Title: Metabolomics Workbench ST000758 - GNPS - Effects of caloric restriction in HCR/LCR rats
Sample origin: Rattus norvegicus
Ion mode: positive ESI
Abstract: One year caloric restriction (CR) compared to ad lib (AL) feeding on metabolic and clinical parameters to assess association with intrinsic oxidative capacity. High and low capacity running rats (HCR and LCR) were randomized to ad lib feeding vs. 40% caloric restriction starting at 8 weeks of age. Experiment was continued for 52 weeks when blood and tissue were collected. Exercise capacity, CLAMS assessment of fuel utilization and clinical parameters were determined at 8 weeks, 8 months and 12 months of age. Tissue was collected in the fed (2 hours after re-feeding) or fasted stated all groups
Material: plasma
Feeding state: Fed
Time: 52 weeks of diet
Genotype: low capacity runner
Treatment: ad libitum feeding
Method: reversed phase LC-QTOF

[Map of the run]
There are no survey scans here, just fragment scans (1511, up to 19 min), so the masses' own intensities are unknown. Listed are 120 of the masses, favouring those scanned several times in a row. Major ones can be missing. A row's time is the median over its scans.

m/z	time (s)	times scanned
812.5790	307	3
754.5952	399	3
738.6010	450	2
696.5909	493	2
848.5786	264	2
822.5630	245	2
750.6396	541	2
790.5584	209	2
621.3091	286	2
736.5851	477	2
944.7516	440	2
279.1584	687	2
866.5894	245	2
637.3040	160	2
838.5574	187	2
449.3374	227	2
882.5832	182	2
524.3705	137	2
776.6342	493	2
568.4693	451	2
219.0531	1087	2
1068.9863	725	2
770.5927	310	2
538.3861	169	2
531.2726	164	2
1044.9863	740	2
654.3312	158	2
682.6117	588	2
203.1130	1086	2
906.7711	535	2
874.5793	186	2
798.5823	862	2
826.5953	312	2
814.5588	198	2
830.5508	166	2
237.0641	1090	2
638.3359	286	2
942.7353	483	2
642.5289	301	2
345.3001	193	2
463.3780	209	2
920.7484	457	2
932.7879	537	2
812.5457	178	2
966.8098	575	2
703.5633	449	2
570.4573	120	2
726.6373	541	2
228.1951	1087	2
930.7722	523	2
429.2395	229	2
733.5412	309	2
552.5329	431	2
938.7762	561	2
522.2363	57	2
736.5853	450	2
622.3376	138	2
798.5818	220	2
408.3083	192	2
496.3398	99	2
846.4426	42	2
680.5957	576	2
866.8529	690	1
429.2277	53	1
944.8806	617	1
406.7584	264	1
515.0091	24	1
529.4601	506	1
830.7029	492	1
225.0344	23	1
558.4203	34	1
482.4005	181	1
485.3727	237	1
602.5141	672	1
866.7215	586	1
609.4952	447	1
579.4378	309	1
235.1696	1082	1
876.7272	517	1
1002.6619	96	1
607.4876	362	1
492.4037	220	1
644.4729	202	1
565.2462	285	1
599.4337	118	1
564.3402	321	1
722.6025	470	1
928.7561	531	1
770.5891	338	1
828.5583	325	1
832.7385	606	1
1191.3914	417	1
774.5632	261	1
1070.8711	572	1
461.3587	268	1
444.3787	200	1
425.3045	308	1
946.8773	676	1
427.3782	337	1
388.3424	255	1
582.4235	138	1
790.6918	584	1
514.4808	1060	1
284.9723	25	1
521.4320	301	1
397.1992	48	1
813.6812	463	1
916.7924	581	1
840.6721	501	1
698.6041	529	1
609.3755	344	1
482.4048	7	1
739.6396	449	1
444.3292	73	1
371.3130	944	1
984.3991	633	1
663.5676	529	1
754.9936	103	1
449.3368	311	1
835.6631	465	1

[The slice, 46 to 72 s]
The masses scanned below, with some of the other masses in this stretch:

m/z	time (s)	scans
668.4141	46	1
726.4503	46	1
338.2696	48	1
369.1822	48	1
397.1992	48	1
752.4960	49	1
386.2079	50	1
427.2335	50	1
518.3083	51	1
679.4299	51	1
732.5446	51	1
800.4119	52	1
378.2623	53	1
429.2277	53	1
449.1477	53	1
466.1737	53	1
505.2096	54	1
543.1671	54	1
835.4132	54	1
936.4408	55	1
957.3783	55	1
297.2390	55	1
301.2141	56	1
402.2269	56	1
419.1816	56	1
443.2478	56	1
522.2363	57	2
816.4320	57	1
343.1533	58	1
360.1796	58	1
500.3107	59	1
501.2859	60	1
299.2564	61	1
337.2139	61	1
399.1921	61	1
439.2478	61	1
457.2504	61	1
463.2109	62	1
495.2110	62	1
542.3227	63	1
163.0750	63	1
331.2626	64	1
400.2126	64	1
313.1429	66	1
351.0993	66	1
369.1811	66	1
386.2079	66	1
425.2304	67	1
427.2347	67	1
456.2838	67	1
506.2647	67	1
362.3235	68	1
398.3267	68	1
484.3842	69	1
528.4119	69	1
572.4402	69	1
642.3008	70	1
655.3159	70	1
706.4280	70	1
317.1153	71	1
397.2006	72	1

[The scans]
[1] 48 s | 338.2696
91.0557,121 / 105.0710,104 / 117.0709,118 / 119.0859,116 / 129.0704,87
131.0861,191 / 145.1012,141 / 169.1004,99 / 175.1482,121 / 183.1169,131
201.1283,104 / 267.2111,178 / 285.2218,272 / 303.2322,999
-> The ion is C20H36NO3+.
Fragment ions:
  303.2322: C20H31O2+ (H2O + NH3 lost)
  285.2218: C20H29O+ (2 H2O + NH3 lost)
  267.2111: C20H27+
  183.1169: C14H15+
  175.1482: C13H19+
  169.1004: C13H13+
  145.1012: C11H13+
  131.0861: C10H11+
  129.0704: C10H9+
  119.0859: C9H11+
  117.0709: C9H9+
  105.0710: C8H9+

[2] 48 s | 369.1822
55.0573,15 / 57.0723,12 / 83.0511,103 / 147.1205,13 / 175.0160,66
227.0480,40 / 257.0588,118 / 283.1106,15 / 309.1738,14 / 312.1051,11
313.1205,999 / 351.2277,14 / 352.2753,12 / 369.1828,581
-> Losses from the precursor: C4H8 to 313.1205. Ranked ion formulas (unconfirmed): C19H30O5P+, score 0.55; C24H26NaO2+, score 0.09. Top candidate: [M+H]+ of C19H29O5P. Assuming C19H30O5P+: fragment formulas: 313.1205 C15H22O5P+, 257.0588 C11H14O5P+, 227.0480 C10H12O4P+, 175.0160 C6H8O4P+.

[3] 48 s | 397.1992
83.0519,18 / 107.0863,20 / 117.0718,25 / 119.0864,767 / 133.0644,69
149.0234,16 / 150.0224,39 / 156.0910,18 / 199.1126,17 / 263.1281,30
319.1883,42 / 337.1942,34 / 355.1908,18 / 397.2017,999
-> The ion is C24H29O5+.
Ranked candidates for C24H30O6 [M+H-H2O]+:
  Dimethyldibenzylidene sorbitol, Cc1ccc(C2OC3COC(c4ccc(C)c(C)c4)OC3C(C(O)CO)O2)cc1C: 21%
  Cc1ccc(C)c(C2OC3COC(c4cc(C)ccc4C)OC3C(C(O)CO)O2)c1: 7%
  something else: 72%
Fragment ions:
  397.2017: C24H29O5+ precursor
  133.0644: C9H9O+
  119.0864: C9H11+

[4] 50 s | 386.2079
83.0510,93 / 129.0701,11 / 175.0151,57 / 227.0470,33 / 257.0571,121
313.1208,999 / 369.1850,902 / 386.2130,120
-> Best ion formula, uncertain: C19H33NO5P+.
Fragment ions:
  386.2130: C19H33NO5P+ precursor
  369.1850: C19H30O5P+ (NH3 lost)
  313.1208: C15H22O5P+ (C4H11N lost)
  257.0571: C11H14O5P+
  175.0151: C6H8O4P+

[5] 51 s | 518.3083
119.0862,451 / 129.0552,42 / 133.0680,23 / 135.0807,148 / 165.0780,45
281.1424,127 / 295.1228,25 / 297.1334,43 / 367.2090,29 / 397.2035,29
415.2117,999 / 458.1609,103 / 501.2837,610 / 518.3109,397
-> Losses from the precursor: NH3 to 501.2837. Low-mass fragments fit 119.0862 C9H11+.

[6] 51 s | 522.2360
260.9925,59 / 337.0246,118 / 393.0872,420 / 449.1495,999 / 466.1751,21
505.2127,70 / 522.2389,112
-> Ranked ion formulas (unconfirmed): C23H40NO10S+, score 0.59. Top candidate: [M+NH4]+ of C23H36O10S. Assuming C23H40NO10S+: assigned ions: 505.2127 C23H37O10S+, 449.1495 C19H29O10S+, 393.0872 C15H21O10S+, 337.0246 C11H13O10S+, 260.9925 C5H9O10S+.

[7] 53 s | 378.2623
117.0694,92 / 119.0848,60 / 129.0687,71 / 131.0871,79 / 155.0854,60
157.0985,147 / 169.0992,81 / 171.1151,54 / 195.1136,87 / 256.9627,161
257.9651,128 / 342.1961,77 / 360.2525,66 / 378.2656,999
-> Best ion formula, uncertain: C22H36NO4+.

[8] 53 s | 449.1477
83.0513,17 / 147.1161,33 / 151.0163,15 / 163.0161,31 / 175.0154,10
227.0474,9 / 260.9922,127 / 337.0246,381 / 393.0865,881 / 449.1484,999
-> Best ion formula, uncertain: C19H31O8P2+. A better scan would help confirm this.
Ranked candidates for C19H30O8P2 [M+H]+:
  CC(C)(C)c1ccc(OP2(=O)OCC3(COP(=O)(O)OC3)CO2)c(C(C)(C)C)c1: 32%
  something else: 68%
Fragment ions:
  449.1484: C19H31O8P2+ precursor
  393.0865: C15H23O8P2+ (C4H8 lost)
  337.0246: C11H15O8P2+
  260.9922: C5H11O8P2+

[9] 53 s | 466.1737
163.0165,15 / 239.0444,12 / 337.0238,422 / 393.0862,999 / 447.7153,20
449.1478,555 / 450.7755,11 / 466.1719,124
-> Best ion formula, uncertain: C19H34NO8P2+. This ion alone may not settle the call.
Fragment ions:
  466.1719: C19H34NO8P2+ precursor
  449.1478: C19H31O8P2+ (NH3 lost)
  393.0862: C15H23O8P2+ (C4H11N lost)
  337.0238: C11H15O8P2+

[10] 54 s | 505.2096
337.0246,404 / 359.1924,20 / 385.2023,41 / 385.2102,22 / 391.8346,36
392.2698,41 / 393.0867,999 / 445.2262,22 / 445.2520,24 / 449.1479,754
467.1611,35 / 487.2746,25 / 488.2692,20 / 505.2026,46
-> Losses from the precursor: C4H8 to 449.1479. Ranked ion formulas (unconfirmed): C23H37O10S+, score 0.13.

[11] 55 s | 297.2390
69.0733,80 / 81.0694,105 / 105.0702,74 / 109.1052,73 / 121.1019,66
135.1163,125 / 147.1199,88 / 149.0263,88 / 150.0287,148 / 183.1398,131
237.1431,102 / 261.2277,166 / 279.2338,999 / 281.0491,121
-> Low-mass fragments fit 81.0694 C6H9+.

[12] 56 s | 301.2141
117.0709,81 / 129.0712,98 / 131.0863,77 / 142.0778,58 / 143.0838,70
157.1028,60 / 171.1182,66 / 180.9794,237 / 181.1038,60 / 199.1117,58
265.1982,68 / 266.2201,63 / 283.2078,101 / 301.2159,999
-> Best ion formula, uncertain: C20H29O2+.

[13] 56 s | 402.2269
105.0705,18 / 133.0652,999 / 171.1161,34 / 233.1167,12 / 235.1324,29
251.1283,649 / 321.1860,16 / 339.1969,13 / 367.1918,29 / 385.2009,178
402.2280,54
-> Best ion formula, uncertain: C23H32NO5+.
Fragment ions:
  402.2280: C23H32NO5+ precursor
  385.2009: C23H29O5+ (NH3 lost)
  251.1283: C14H19O4+
  133.0652: C9H9O+

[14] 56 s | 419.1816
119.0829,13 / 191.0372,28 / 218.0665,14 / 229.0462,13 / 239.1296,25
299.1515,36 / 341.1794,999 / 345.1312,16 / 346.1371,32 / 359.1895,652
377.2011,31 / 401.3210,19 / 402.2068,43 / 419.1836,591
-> Best ion formula, uncertain: C24H28NaO5+. This ion alone may not settle the call. Much of the strong signal is not assigned to this ion.

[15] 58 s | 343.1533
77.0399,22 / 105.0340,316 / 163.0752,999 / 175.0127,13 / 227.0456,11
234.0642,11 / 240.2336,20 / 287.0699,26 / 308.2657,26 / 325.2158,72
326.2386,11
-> Tentatively Di(propylene glycol) dibenzoate, CC(COCC(C)OC(=O)c1ccccc1)OC(=O)c1ccccc1 (C20H22O5, [M+H]+). Likely class: Benzene and substituted derivatives.
Ranked candidates for C20H22O5 [M+H]+:
  Di(propylene glycol) dibenzoate, CC(COCC(C)OC(=O)c1ccccc1)OC(=O)c1ccccc1: 68%
  2-(2-benzoyloxypropoxy)propyl benzoate, CC(COC(=O)c1ccccc1)OCC(C)OC(=O)c1ccccc1: 9%
  3-(3-benzoyloxypropoxy)propyl benzoate, O=C(OCCCOCCCOC(=O)c1ccccc1)c1ccccc1: 8%
  2-(1-benzoyloxypropan-2-yloxy)propyl benzoate, CC(COC(=O)c1ccccc1)OC(C)COC(=O)c1ccccc1: 8%
  something else: 7%
Fragment ions:
  163.0752: C10H11O2+
  105.0340: C7H5O+

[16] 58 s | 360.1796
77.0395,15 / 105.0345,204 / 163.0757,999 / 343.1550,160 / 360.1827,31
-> Appears at about the same time as scan 15, and together they fit one molecule, C20H22O5, as [M+H]+ there and [M+NH4]+ here. [M+NH4]+ of C20H22O5; a weak lead is Di(propylene glycol) dibenzoate, CC(COCC(C)OC(=O)c1ccccc1)OC(=O)c1ccccc1 or something close to it.
Ranked candidates for C20H22O5 [M+NH4]+:
  Di(propylene glycol) dibenzoate, CC(COCC(C)OC(=O)c1ccccc1)OC(=O)c1ccccc1: 40%
  3-(3-benzoyloxypropoxy)propyl benzoate, O=C(OCCCOCCCOC(=O)c1ccccc1)c1ccccc1: 8%
  2-(2-benzoyloxypropoxy)propyl benzoate, CC(COC(=O)c1ccccc1)OCC(C)OC(=O)c1ccccc1: 4%
  2-(1-benzoyloxypropan-2-yloxy)propyl benzoate, CC(COC(=O)c1ccccc1)OC(C)COC(=O)c1ccccc1: 3%
  something else: 45%
Fragment ions:
  360.1827: C20H26NO5+ precursor
  343.1550: C20H23O5+ (NH3 lost)
  163.0757: C10H11O2+
  105.0345: C7H5O+

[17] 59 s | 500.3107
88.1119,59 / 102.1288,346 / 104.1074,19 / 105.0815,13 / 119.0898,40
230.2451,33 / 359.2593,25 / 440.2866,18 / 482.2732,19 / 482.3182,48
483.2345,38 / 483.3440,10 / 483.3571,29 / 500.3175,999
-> Low-mass fragments fit 104.1074 C5H14NO+, 102.1288 C6H16N+, 88.1119 C5H14N+.

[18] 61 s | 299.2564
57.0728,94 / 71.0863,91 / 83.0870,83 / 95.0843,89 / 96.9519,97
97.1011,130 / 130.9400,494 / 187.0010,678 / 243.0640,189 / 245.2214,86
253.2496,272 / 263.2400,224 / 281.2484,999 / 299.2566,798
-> Best ion formula, uncertain: C18H35O3+. A better scan would help confirm this.

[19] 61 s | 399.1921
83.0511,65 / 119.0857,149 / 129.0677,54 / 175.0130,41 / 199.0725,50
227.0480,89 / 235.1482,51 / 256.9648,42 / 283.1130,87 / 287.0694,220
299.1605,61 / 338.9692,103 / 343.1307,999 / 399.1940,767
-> Losses from the precursor: C4H8 to 343.1307. Low-mass fragments fit 119.0857 C9H11+.

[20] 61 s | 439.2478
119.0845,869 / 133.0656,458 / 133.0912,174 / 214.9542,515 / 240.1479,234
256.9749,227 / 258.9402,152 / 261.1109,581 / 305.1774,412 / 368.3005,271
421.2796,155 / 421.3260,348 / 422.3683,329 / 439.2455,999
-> Best ion formula, uncertain: C27H35O5+. A better scan would help confirm this.

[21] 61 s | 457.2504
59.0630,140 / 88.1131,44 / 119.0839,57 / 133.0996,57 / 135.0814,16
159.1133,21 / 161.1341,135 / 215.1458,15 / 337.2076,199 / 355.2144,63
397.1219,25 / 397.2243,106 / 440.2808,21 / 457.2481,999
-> Low-mass fragments fit 135.0814 C9H11O+, 88.1131 C5H14N+.

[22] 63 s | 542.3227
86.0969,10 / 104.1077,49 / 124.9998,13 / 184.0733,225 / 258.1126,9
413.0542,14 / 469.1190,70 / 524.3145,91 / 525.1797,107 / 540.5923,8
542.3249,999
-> Lipid: LPC 20:5 (C28H48NO7P, [M+H]+).
Fragment ions:
  542.3249: C28H49NO7P+ precursor
  524.3145: C28H47NO6P+ (H2O lost)
  184.0733: C5H15NO4P+
  124.9998: C2H6O4P+
  104.1077: C5H14NO+
  86.0969: C5H12N+

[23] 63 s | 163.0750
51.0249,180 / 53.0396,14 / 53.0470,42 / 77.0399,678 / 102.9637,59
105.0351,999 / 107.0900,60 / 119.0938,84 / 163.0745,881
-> Best ion formula, uncertain: C10H11O2+. Possibly formed in the source.

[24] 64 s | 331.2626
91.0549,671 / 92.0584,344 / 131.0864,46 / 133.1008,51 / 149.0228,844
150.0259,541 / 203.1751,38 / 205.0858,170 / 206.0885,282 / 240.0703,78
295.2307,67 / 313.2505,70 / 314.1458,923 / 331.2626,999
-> Low-mass fragments fit 133.1008 C10H13+, 91.0549 C7H7+. Commonly read as 91.0549 (benzyl or tropylium), though other structures fit.

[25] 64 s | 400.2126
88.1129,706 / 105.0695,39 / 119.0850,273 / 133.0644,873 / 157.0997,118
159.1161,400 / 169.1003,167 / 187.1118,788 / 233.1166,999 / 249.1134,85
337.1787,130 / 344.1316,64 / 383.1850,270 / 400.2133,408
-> The ion is C23H30NO5+.
Fragment ions:
  400.2133: C23H30NO5+ precursor
  383.1850: C23H27O5+ (NH3 lost)
  337.1787: C22H25O3+ (CH5NO2 lost)
  249.1134: C14H17O4+
  233.1166: C14H17O3+
  187.1118: C13H15O+
  169.1003: C13H13+
  159.1161: C12H15+
  133.0644: C9H9O+
  119.0850: C9H11+

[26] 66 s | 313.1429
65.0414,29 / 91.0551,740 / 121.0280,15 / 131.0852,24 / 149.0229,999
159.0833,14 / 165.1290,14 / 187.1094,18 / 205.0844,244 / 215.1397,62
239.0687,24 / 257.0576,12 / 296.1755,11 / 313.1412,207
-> Likely Benzyl butyl phthalate, CCCCOC(=O)c1ccccc1C(=O)OCc1ccccc1 or a close isomer (C19H20O4, [M+H]+). Likely class: Benzene and substituted derivatives.
Ranked candidates for C19H20O4 [M+H]+:
  Benzyl butyl phthalate, CCCCOC(=O)c1ccccc1C(=O)OCc1ccccc1: 45%
  something else: 55%
Fragment ions:
  313.1412: C19H21O4+ precursor
  149.0229: C8H5O3+
  91.0551: C7H7+

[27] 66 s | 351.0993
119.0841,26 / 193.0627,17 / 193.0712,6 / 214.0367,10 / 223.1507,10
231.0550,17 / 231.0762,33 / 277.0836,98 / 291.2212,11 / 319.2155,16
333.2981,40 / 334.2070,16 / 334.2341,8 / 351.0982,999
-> Elutes with scan 26, and together they fit one molecule, C19H20O4, as [M+H]+ there and [M+K]+ here. That would make the ion C19H20KO4+.

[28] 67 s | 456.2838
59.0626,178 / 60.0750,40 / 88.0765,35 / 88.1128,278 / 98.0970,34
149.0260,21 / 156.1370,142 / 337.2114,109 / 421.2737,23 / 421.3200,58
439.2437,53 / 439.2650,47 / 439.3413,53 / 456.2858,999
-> Low-mass fragments fit 98.0970 C6H12N+, 88.1128 C5H14N+, 88.0765 C4H10NO+.

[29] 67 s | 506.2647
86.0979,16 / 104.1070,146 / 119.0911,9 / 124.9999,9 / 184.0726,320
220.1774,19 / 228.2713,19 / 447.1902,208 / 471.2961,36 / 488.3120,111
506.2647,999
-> Likely the lipid LPC 14:0 (C22H46NO7P, [M+K]+).
Fragment ions:
  506.2647: C22H46KNO7P+ precursor
  447.1902: C19H37KO7P+ (C3H9N lost)
  104.1070: C5H14NO+

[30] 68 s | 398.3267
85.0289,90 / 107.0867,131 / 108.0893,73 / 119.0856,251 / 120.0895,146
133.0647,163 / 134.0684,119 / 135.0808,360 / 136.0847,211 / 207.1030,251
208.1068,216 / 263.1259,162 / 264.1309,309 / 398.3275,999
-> Best ion formula, uncertain: C23H44NO4+.
Fragment ions:
  398.3275: C23H44NO4+ precursor
  207.1030: C12H15O3+
  135.0808: C9H11O+
  133.0647: C9H9O+
  119.0856: C9H11+
  107.0867: C8H11+
  85.0289: C4H5O2+

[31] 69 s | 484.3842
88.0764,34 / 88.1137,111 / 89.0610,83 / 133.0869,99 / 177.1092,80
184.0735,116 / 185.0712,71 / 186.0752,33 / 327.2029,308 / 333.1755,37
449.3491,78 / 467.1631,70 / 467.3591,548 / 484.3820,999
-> [M+NH4]+ of C24H50O8; a weak lead is CCCCCCCCCCOCCOCCOCCOCCOCCOCCOCCO or something close to it. Likely class: Organooxygen compounds.
Fragment ions:
  484.3820: C24H54NO8+ precursor
  467.3591: C24H51O8+ (NH3 lost)
  449.3491: C24H49O7+ (H2O + NH3 lost)
  327.2029: C14H31O8+
  133.0869: C6H13O3+
  89.0610: C4H9O2+

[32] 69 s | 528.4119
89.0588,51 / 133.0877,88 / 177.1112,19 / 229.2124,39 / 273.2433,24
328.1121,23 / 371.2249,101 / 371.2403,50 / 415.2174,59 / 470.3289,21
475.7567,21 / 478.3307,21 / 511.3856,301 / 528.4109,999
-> Best ion formula, uncertain: C26H58NO9+. A better scan would help confirm this.
Fragment ions:
  528.4109: C26H58NO9+ precursor
  511.3856: C26H55O9+ (NH3 lost)
  273.2433: C16H33O3+
  177.1112: C8H17O4+
  89.0588: C4H9O2+

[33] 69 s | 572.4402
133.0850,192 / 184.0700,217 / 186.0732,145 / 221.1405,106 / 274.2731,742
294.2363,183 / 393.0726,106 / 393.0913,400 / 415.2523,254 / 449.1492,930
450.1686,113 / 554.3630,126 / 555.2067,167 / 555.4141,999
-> Losses from the precursor: NH3 to 555.4141.

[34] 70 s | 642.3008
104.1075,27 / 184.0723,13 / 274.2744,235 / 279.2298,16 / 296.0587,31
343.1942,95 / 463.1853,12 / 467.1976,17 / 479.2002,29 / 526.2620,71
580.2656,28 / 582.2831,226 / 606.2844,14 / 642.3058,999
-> Best ion formula, uncertain: C38H44NO8+. This ion alone may not settle the call.
Fragment ions:
  642.3058: C38H44NO8+ precursor
  606.2844: C38H40NO6+ (2 H2O lost)
  582.2831: C36H40NO6+ (C2H4O2 lost)
  526.2620: C33H36NO5+
  479.2002: C35H27O2+
  343.1942: C24H25NO+•
  104.1075: C5H14NO+

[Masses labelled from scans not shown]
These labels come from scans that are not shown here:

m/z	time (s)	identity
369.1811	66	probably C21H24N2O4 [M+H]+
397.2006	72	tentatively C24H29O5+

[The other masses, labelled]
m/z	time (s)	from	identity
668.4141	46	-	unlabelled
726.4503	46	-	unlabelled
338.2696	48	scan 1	C20H36NO3+
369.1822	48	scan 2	unlabelled
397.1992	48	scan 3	C24H29O5+
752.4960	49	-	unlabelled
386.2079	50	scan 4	tentatively C19H33NO5P+
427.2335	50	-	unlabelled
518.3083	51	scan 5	unlabelled
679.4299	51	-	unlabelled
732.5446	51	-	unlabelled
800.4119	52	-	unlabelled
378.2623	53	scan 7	tentatively C22H36NO4+
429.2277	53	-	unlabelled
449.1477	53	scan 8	tentatively C19H31O8P2+
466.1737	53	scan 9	tentatively C19H34NO8P2+
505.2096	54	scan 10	unlabelled
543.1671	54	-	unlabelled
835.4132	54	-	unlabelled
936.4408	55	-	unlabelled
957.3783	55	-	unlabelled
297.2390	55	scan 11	unlabelled
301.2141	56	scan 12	tentatively C20H29O2+
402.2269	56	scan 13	tentatively C23H32NO5+
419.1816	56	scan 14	tentatively C24H28NaO5+ (the spectrum may be mixed)
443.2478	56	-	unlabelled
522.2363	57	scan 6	unlabelled
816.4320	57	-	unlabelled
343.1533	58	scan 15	tentatively Di(propylene glycol) dibenzoate, C20H22O5 [M+H]+, usually a lab contaminant
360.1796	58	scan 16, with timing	probably [M+NH4]+ of the molecule that gives 343.1533 (tentatively Di(propylene glycol) dibenzoate), usually a lab contaminant
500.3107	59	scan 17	unlabelled
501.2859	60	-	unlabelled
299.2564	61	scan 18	tentatively C18H35O3+
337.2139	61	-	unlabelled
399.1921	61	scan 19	unlabelled
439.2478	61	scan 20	tentatively C27H35O5+
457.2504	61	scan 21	unlabelled
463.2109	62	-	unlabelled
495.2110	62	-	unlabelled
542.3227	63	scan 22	LPC 20:5, C28H48NO7P [M+H]+
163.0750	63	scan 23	tentatively C10H11O2+
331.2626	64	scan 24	unlabelled
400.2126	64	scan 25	C23H30NO5+
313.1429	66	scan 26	likely Benzyl butyl phthalate or an isomer, C19H20O4 [M+H]+, usually a lab contaminant
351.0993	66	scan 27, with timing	probably [M+K]+ of the molecule that gives 313.1429 (likely Benzyl butyl phthalate or an isomer), usually a lab contaminant
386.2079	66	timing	probably [M+NH4]+ of the molecule that gives 369.1811 (C21H24N2O4)
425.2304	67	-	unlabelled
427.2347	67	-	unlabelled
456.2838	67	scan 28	unlabelled
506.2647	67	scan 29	likely LPC 14:0, C22H46NO7P [M+K]+
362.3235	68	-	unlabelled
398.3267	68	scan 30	tentatively C23H44NO4+
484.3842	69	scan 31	tentatively CCCCCCCCCCOCCOCCOCCOCCOCCOCCOCCO or an isomer, C24H50O8 [M+NH4]+, usually a lab contaminant
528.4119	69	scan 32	tentatively C26H58NO9+
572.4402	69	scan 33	unlabelled
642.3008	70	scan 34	tentatively C38H44NO8+
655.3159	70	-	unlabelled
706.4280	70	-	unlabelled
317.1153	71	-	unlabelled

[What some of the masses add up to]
- At 58 s, 2 masses probably come from one molecule, tentatively Di(propylene glycol) dibenzoate (C20H22O5), usually a lab contaminant: 343.1533 [M+H]+ and 360.1796 [M+NH4]+.
- At 66 s, 2 masses probably come from one molecule, likely Benzyl butyl phthalate or an isomer (C19H20O4), usually a lab contaminant: 313.1429 [M+H]+ and 351.0993 [M+K]+.
- At 66 s, 2 masses probably come from one molecule, C21H24N2O4: 369.1811 [M+H]+ and 386.2079 [M+NH4]+.